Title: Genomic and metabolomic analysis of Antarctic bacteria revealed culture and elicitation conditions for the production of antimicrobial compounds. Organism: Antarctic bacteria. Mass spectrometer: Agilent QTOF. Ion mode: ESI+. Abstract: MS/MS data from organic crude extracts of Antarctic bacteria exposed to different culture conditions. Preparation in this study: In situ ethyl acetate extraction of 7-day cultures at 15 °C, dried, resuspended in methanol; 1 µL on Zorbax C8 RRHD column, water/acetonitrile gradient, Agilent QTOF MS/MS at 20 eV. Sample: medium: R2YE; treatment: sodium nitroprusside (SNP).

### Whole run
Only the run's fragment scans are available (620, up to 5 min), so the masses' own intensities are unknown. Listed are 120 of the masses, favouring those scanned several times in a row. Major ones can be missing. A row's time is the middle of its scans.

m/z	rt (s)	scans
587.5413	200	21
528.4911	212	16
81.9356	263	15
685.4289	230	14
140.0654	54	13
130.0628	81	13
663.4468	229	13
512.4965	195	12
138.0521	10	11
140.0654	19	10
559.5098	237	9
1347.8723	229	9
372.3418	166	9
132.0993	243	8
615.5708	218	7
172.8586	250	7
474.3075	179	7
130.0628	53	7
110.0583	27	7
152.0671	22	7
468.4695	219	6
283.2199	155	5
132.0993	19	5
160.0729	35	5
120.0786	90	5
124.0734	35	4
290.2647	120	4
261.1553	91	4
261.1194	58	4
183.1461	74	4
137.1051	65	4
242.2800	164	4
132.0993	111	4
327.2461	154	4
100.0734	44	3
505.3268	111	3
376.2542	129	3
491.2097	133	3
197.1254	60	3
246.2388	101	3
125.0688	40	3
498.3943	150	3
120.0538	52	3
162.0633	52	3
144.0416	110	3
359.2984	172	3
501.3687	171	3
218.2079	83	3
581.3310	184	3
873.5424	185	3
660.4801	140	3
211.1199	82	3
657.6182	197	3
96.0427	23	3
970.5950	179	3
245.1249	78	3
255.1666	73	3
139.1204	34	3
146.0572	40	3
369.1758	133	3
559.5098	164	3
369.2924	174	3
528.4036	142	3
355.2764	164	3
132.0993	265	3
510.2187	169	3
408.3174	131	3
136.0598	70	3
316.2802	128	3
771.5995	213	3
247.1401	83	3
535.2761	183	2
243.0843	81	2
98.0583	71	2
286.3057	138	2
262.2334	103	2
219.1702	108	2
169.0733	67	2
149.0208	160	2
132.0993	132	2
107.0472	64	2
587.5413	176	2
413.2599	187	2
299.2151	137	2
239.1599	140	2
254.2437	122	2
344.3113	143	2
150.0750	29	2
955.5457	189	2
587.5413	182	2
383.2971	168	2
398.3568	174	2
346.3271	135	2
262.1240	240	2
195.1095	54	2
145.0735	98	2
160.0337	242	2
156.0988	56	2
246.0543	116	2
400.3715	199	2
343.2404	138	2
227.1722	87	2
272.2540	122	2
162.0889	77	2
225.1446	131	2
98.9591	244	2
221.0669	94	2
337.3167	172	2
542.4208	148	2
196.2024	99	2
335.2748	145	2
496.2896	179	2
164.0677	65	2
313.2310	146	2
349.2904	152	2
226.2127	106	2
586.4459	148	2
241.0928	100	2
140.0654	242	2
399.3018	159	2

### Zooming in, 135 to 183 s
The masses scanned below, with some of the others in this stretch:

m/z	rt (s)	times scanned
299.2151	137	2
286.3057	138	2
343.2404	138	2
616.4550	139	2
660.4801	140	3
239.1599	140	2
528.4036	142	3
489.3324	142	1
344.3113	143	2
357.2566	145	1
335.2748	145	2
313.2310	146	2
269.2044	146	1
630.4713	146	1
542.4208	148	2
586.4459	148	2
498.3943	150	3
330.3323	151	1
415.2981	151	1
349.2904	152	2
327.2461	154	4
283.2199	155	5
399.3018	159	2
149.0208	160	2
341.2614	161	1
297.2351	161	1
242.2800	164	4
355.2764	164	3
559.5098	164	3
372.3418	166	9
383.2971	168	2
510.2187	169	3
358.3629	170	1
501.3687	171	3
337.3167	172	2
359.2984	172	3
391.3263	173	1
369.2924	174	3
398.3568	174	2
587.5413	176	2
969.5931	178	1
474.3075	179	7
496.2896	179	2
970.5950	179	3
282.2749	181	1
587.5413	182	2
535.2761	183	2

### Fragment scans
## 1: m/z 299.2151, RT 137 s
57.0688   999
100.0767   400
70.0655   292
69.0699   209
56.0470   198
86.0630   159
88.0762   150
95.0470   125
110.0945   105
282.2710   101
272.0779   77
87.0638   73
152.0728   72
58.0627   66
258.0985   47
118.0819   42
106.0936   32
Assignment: Small ions: 100.0767 C5H10NO+, 88.0762 C4H10NO+, 70.0655 C4H8N+, 69.0699 C5H9+, 57.0688 C4H9+. Often a marker: 70.0655 (proline immonium); isomers are possible.

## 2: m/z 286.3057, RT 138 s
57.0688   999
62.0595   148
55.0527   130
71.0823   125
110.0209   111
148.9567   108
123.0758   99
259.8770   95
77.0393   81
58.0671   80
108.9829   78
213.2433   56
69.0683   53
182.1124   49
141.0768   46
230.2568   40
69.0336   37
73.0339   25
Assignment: Small ions: 69.0683 C5H9+, 62.0595 C2H8NO+, 57.0688 C4H9+, 55.0527 C4H7+.

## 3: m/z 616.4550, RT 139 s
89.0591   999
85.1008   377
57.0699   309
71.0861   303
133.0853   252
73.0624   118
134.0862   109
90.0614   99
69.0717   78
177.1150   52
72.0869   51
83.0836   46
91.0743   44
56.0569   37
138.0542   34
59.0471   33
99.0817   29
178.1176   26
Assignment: Ion C30H66NO11+, likely [M+NH4]+ of C30H62O11; structure open. Class: Organooxygen compounds.
Ranked candidates for C30H62O11 [M+NH4]+:
CCCCCCCCCCOCCOCCOCCOCCOCCOCCOCCOCCOCCOCCO, p=0.46
something else, p=0.54
Peaks:
57.0699 C4H9+
71.0861 C5H11+
85.1008 C6H13+
89.0591 C4H9O2+
91.0743 C4H11O2+
133.0853 C6H13O3+

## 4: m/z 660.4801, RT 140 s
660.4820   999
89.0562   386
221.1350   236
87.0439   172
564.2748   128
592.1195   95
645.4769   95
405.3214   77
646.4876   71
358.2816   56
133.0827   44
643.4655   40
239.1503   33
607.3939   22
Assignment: Ion formula probably C32H70NO12+. A better scan would help confirm this.

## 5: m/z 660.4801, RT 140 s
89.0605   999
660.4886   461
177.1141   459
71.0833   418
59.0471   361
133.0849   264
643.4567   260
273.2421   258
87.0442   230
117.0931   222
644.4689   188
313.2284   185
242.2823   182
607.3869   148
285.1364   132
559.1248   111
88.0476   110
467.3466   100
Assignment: Ion formula probably C32H70NO12+. A better scan would help confirm this.
Peaks:
87.0442 C4H7O2+
89.0605 C4H9O2+
133.0849 C6H13O3+
242.2823 C16H36N+
273.2421 C16H33O3+
643.4567 C32H67O12+
660.4886 C32H70NO12+ precursor

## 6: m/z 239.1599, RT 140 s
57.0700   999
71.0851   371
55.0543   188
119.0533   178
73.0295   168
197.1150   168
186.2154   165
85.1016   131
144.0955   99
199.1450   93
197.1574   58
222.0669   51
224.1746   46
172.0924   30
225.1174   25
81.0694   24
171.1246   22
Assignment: Small ions: 85.1016 C6H13+, 71.0851 C5H11+, 57.0700 C4H9+, 55.0543 C4H7+.

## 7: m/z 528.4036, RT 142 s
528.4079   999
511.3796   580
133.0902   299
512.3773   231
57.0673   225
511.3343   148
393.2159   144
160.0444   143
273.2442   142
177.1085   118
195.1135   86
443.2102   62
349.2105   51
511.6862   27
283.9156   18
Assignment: Ion formula probably C26H58NO9+. A better scan would help confirm this.

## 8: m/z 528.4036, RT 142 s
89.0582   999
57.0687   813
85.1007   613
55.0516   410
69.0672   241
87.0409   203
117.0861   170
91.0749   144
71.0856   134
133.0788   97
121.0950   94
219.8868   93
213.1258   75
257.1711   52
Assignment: Tentatively CCCCCCCCCCOCCOCCOCCOCCOCCOCCOCCOCCO or a related isomer (C26H54O9, [M+NH4]+). A better scan would help confirm this.
Peaks:
57.0687 C4H9+
71.0856 C5H11+
85.1007 C6H13+
89.0582 C4H9O2+
91.0749 C4H11O2+
213.1258 C15H17O+

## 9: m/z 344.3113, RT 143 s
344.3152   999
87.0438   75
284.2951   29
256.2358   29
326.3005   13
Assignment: Ion formula probably C20H42NO3+. A better scan would help confirm this.
Peaks:
87.0438 C4H7O2+
284.2951 C18H38NO+
344.3152 C20H42NO3+ precursor

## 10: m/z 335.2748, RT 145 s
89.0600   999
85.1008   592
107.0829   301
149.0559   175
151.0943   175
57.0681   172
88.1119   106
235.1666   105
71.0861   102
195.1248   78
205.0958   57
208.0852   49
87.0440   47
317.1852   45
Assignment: Ion C18H39O5+, likely [M+H]+ of C18H38O5; structure open. Class: Organooxygen compounds. A better scan would help confirm this.
Ranked candidates for C18H38O5 [M+H]+:
2-[2-[2-(2-decoxyethoxy)ethoxy]ethoxy]ethanol, CCCCCCCCCCOCCOCCOCCOCCO, p=0.16
2-[2-[2-[2-(3-methylnonoxy)ethoxy]ethoxy]ethoxy]ethanol, CCCCCCC(C)CCOCCOCCOCCOCCO, p=0.03
something else, p=0.81
Peaks:
57.0681 C4H9+
71.0861 C5H11+
85.1008 C6H13+
87.0440 C4H7O2+

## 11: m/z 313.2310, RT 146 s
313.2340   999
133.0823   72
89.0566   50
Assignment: The ion is C16H34NaO4+. This ion alone may not settle the call.

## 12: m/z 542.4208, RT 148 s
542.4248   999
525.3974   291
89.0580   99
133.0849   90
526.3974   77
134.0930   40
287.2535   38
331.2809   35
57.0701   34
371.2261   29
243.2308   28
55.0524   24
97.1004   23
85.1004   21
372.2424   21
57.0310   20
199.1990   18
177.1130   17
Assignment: The ion is C27H60NO9+. Class: Organooxygen compounds.
Peaks:
57.0701 C4H9+
85.1004 C6H13+
89.0580 C4H9O2+
97.1004 C7H13+
133.0849 C6H13O3+
177.1130 C8H17O4+
243.2308 C15H31O2+
371.2261 C16H35O9+
525.3974 C27H57O9+
526.3974 C26H56NO9+
542.4248 C27H60NO9+ precursor

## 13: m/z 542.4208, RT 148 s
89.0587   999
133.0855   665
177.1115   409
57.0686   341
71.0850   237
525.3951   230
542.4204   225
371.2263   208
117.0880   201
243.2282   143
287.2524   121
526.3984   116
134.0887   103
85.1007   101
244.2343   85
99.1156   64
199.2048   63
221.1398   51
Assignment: Ion C27H60NO9+, likely [M+NH4]+ of C27H56O9; structure open. Class: Organooxygen compounds.
Ranked candidates for C27H56O9 [M+NH4]+:
CCCCCCCCCCCOCCOCCOCCOCCOCCOCCOCCOCCO, p=0.44
something else, p=0.56
Peaks:
57.0686 C4H9+
71.0850 C5H11+
85.1007 C6H13+
89.0587 C4H9O2+
99.1156 C7H15+
133.0855 C6H13O3+
177.1115 C8H17O4+
199.2048 C13H27O+
371.2263 C16H35O9+
525.3951 C27H57O9+
526.3984 C26H56NO9+
542.4204 C27H60NO9+ precursor

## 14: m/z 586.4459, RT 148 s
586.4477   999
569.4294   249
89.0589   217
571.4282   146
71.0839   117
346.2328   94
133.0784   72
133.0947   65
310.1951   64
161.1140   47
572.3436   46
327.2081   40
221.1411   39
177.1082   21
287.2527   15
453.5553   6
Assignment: Ion C29H64NO10+, likely [M+NH4]+ of C29H60O10; structure open. Class: Organooxygen compounds. A better scan would help confirm this.
Ranked candidates for C29H60O10 [M+NH4]+:
CCCCCCCCCCCOCCOCCOCCOCCOCCOCCOCCOCCOCCO, p=0.41
something else, p=0.59
Peaks:
71.0839 C5H11+
89.0589 C4H9O2+
569.4294 C29H61O10+
586.4477 C29H64NO10+ precursor

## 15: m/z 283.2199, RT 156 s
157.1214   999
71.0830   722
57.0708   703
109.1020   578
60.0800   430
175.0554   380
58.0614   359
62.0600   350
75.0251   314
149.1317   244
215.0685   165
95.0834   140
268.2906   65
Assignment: Small ions: 109.1020 C8H13+, 62.0600 C2H8NO+, 60.0800 C3H10N+, 57.0708 C4H9+.

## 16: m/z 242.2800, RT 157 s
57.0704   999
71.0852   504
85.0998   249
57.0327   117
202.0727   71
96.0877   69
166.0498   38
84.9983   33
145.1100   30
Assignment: The ion is C16H36N+. Class: Organonitrogen compounds.
Peaks:
57.0704 C4H9+
71.0852 C5H11+
85.0998 C6H13+

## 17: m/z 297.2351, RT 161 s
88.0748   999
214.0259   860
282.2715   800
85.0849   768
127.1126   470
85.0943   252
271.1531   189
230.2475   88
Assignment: Small ions: 88.0748 C4H10NO+.

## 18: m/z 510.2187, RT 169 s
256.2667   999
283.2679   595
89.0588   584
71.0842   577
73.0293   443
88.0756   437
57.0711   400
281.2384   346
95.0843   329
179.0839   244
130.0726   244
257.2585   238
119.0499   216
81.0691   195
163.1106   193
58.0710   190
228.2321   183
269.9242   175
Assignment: Small ions: 89.0588 C4H9O2+, 88.0756 C4H10NO+, 73.0293 C3H5O2+, 71.0842 C5H11+, 57.0711 C4H9+. Often a marker: 89.0588 (polyethylene glycol unit); isomers are possible.

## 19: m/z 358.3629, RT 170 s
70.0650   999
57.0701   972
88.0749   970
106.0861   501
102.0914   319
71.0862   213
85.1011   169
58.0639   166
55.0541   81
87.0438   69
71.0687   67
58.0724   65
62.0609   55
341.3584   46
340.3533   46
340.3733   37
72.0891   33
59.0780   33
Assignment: The ion is C22H48NO2+.
Peaks:
55.0541 C4H7+
57.0701 C4H9+
71.0862 C5H11+
85.1011 C6H13+
87.0438 C4H7O2+
340.3533 C22H46NO+

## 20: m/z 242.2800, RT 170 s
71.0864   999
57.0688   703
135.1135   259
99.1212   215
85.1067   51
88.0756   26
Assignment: The ion is C16H36N+. Class: Organonitrogen compounds.
Peaks:
57.0688 C4H9+
71.0864 C5H11+

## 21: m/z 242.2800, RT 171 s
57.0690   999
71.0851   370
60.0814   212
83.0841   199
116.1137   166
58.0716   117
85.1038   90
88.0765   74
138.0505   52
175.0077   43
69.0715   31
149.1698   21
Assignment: The ion is C16H36N+. Class: Organonitrogen compounds.
Peaks:
57.0690 C4H9+
60.0814 C3H10N+
71.0851 C5H11+
83.0841 C6H11+

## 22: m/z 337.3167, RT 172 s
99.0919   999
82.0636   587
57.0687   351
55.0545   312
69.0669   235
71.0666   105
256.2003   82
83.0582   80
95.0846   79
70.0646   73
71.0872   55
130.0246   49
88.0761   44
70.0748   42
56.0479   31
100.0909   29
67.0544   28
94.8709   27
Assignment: Ion formula probably C21H41N2O+. A better scan would help confirm this.
Peaks:
55.0545 C4H7+
57.0687 C4H9+
70.0646 C4H8N+
82.0636 C5H8N+
88.0761 C4H10NO+
95.0846 C7H11+
99.0919 C5H11N2+

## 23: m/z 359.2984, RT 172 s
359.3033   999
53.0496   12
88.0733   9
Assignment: Ion formula probably C21H40N2NaO+. This ion alone may not settle the call.

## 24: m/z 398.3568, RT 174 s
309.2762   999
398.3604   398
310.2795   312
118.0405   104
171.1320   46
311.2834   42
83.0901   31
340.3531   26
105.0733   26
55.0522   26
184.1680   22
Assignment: The ion is C24H48NO3+. Class: Fatty Acyls.
Ranked candidates for C24H48NO3 [M]+:
CCCCCCCCC=CCCCCCCCC(=O)OCC[N+](C)(C)CCO, p=0.33
something else, p=0.67
Peaks:
309.2762 C20H37O2+
398.3604 C24H48NO3+ precursor

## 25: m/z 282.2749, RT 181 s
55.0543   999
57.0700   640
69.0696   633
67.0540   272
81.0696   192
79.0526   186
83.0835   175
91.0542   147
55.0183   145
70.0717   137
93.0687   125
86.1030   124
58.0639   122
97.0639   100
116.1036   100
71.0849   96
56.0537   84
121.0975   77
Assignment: Ion C18H36NO+, likely [M+H]+ of C18H35NO; structure open. Class: Fatty Acyls.
Peaks:
55.0183 C3H3O+
55.0543 C4H7+
57.0700 C4H9+
58.0639 C3H8N+
67.0540 C5H7+
69.0696 C5H9+
71.0849 C5H11+
79.0526 C6H7+
81.0696 C6H9+
91.0542 C7H7+
93.0687 C7H9+
97.0639 C6H9O+

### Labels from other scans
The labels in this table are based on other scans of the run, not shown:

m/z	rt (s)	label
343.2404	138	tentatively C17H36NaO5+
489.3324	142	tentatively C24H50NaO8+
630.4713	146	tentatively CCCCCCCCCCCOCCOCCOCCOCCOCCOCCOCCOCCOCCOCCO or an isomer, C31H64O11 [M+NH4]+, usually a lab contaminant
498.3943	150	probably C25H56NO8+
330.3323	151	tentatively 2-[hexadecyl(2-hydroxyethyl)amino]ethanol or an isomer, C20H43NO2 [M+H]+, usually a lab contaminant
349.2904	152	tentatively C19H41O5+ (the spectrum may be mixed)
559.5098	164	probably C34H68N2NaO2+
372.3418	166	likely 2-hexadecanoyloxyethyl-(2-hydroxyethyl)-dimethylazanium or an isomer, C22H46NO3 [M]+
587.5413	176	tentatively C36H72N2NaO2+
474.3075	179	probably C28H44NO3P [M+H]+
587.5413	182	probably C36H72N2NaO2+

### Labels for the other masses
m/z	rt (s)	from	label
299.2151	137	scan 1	not assigned
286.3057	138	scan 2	not assigned
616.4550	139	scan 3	probably C30H62O11 [M+NH4]+
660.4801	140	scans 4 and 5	tentatively C32H70NO12+
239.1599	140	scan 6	not assigned
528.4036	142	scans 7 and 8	tentatively CCCCCCCCCCOCCOCCOCCOCCOCCOCCOCCOCCO or an isomer, C26H54O9 [M+NH4]+, usually a lab contaminant
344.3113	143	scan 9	tentatively C20H42NO3+
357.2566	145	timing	probably [M+Na]+ of the molecule that gives 335.2748 (C18H38O5)
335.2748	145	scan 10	probably C18H38O5 [M+H]+
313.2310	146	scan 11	probably C16H34NaO4+
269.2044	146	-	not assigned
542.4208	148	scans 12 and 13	probably C27H56O9 [M+NH4]+
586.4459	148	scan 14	probably C29H60O10 [M+NH4]+
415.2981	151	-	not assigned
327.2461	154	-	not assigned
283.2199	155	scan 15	not assigned
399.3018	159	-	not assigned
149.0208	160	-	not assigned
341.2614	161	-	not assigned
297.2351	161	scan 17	not assigned
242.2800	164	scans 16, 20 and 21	C16H36N+
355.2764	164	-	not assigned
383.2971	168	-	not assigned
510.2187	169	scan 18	not assigned
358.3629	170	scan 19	C22H48NO2+
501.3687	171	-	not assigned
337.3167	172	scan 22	tentatively C21H41N2O+
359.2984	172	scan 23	tentatively C21H40N2NaO+
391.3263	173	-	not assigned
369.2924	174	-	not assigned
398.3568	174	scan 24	C24H48NO3+
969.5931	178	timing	probably [2M+Na]+ of the molecule that gives 474.3075 (C28H44NO3P)
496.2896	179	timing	probably [M+Na]+ of the molecule that gives 474.3075 (C28H44NO3P)
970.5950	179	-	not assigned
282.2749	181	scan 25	probably C18H35NO [M+H]+
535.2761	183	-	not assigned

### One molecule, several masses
- At 145 s, 2 masses probably come from one molecule, C18H38O5: 335.2748 [M+H]+ and 357.2566 [M+Na]+.
- At 179 s, 3 masses probably come from one molecule, C28H44NO3P: 474.3075 [M+H]+, 496.2896 [M+Na]+ and 969.5931 [2M+Na]+.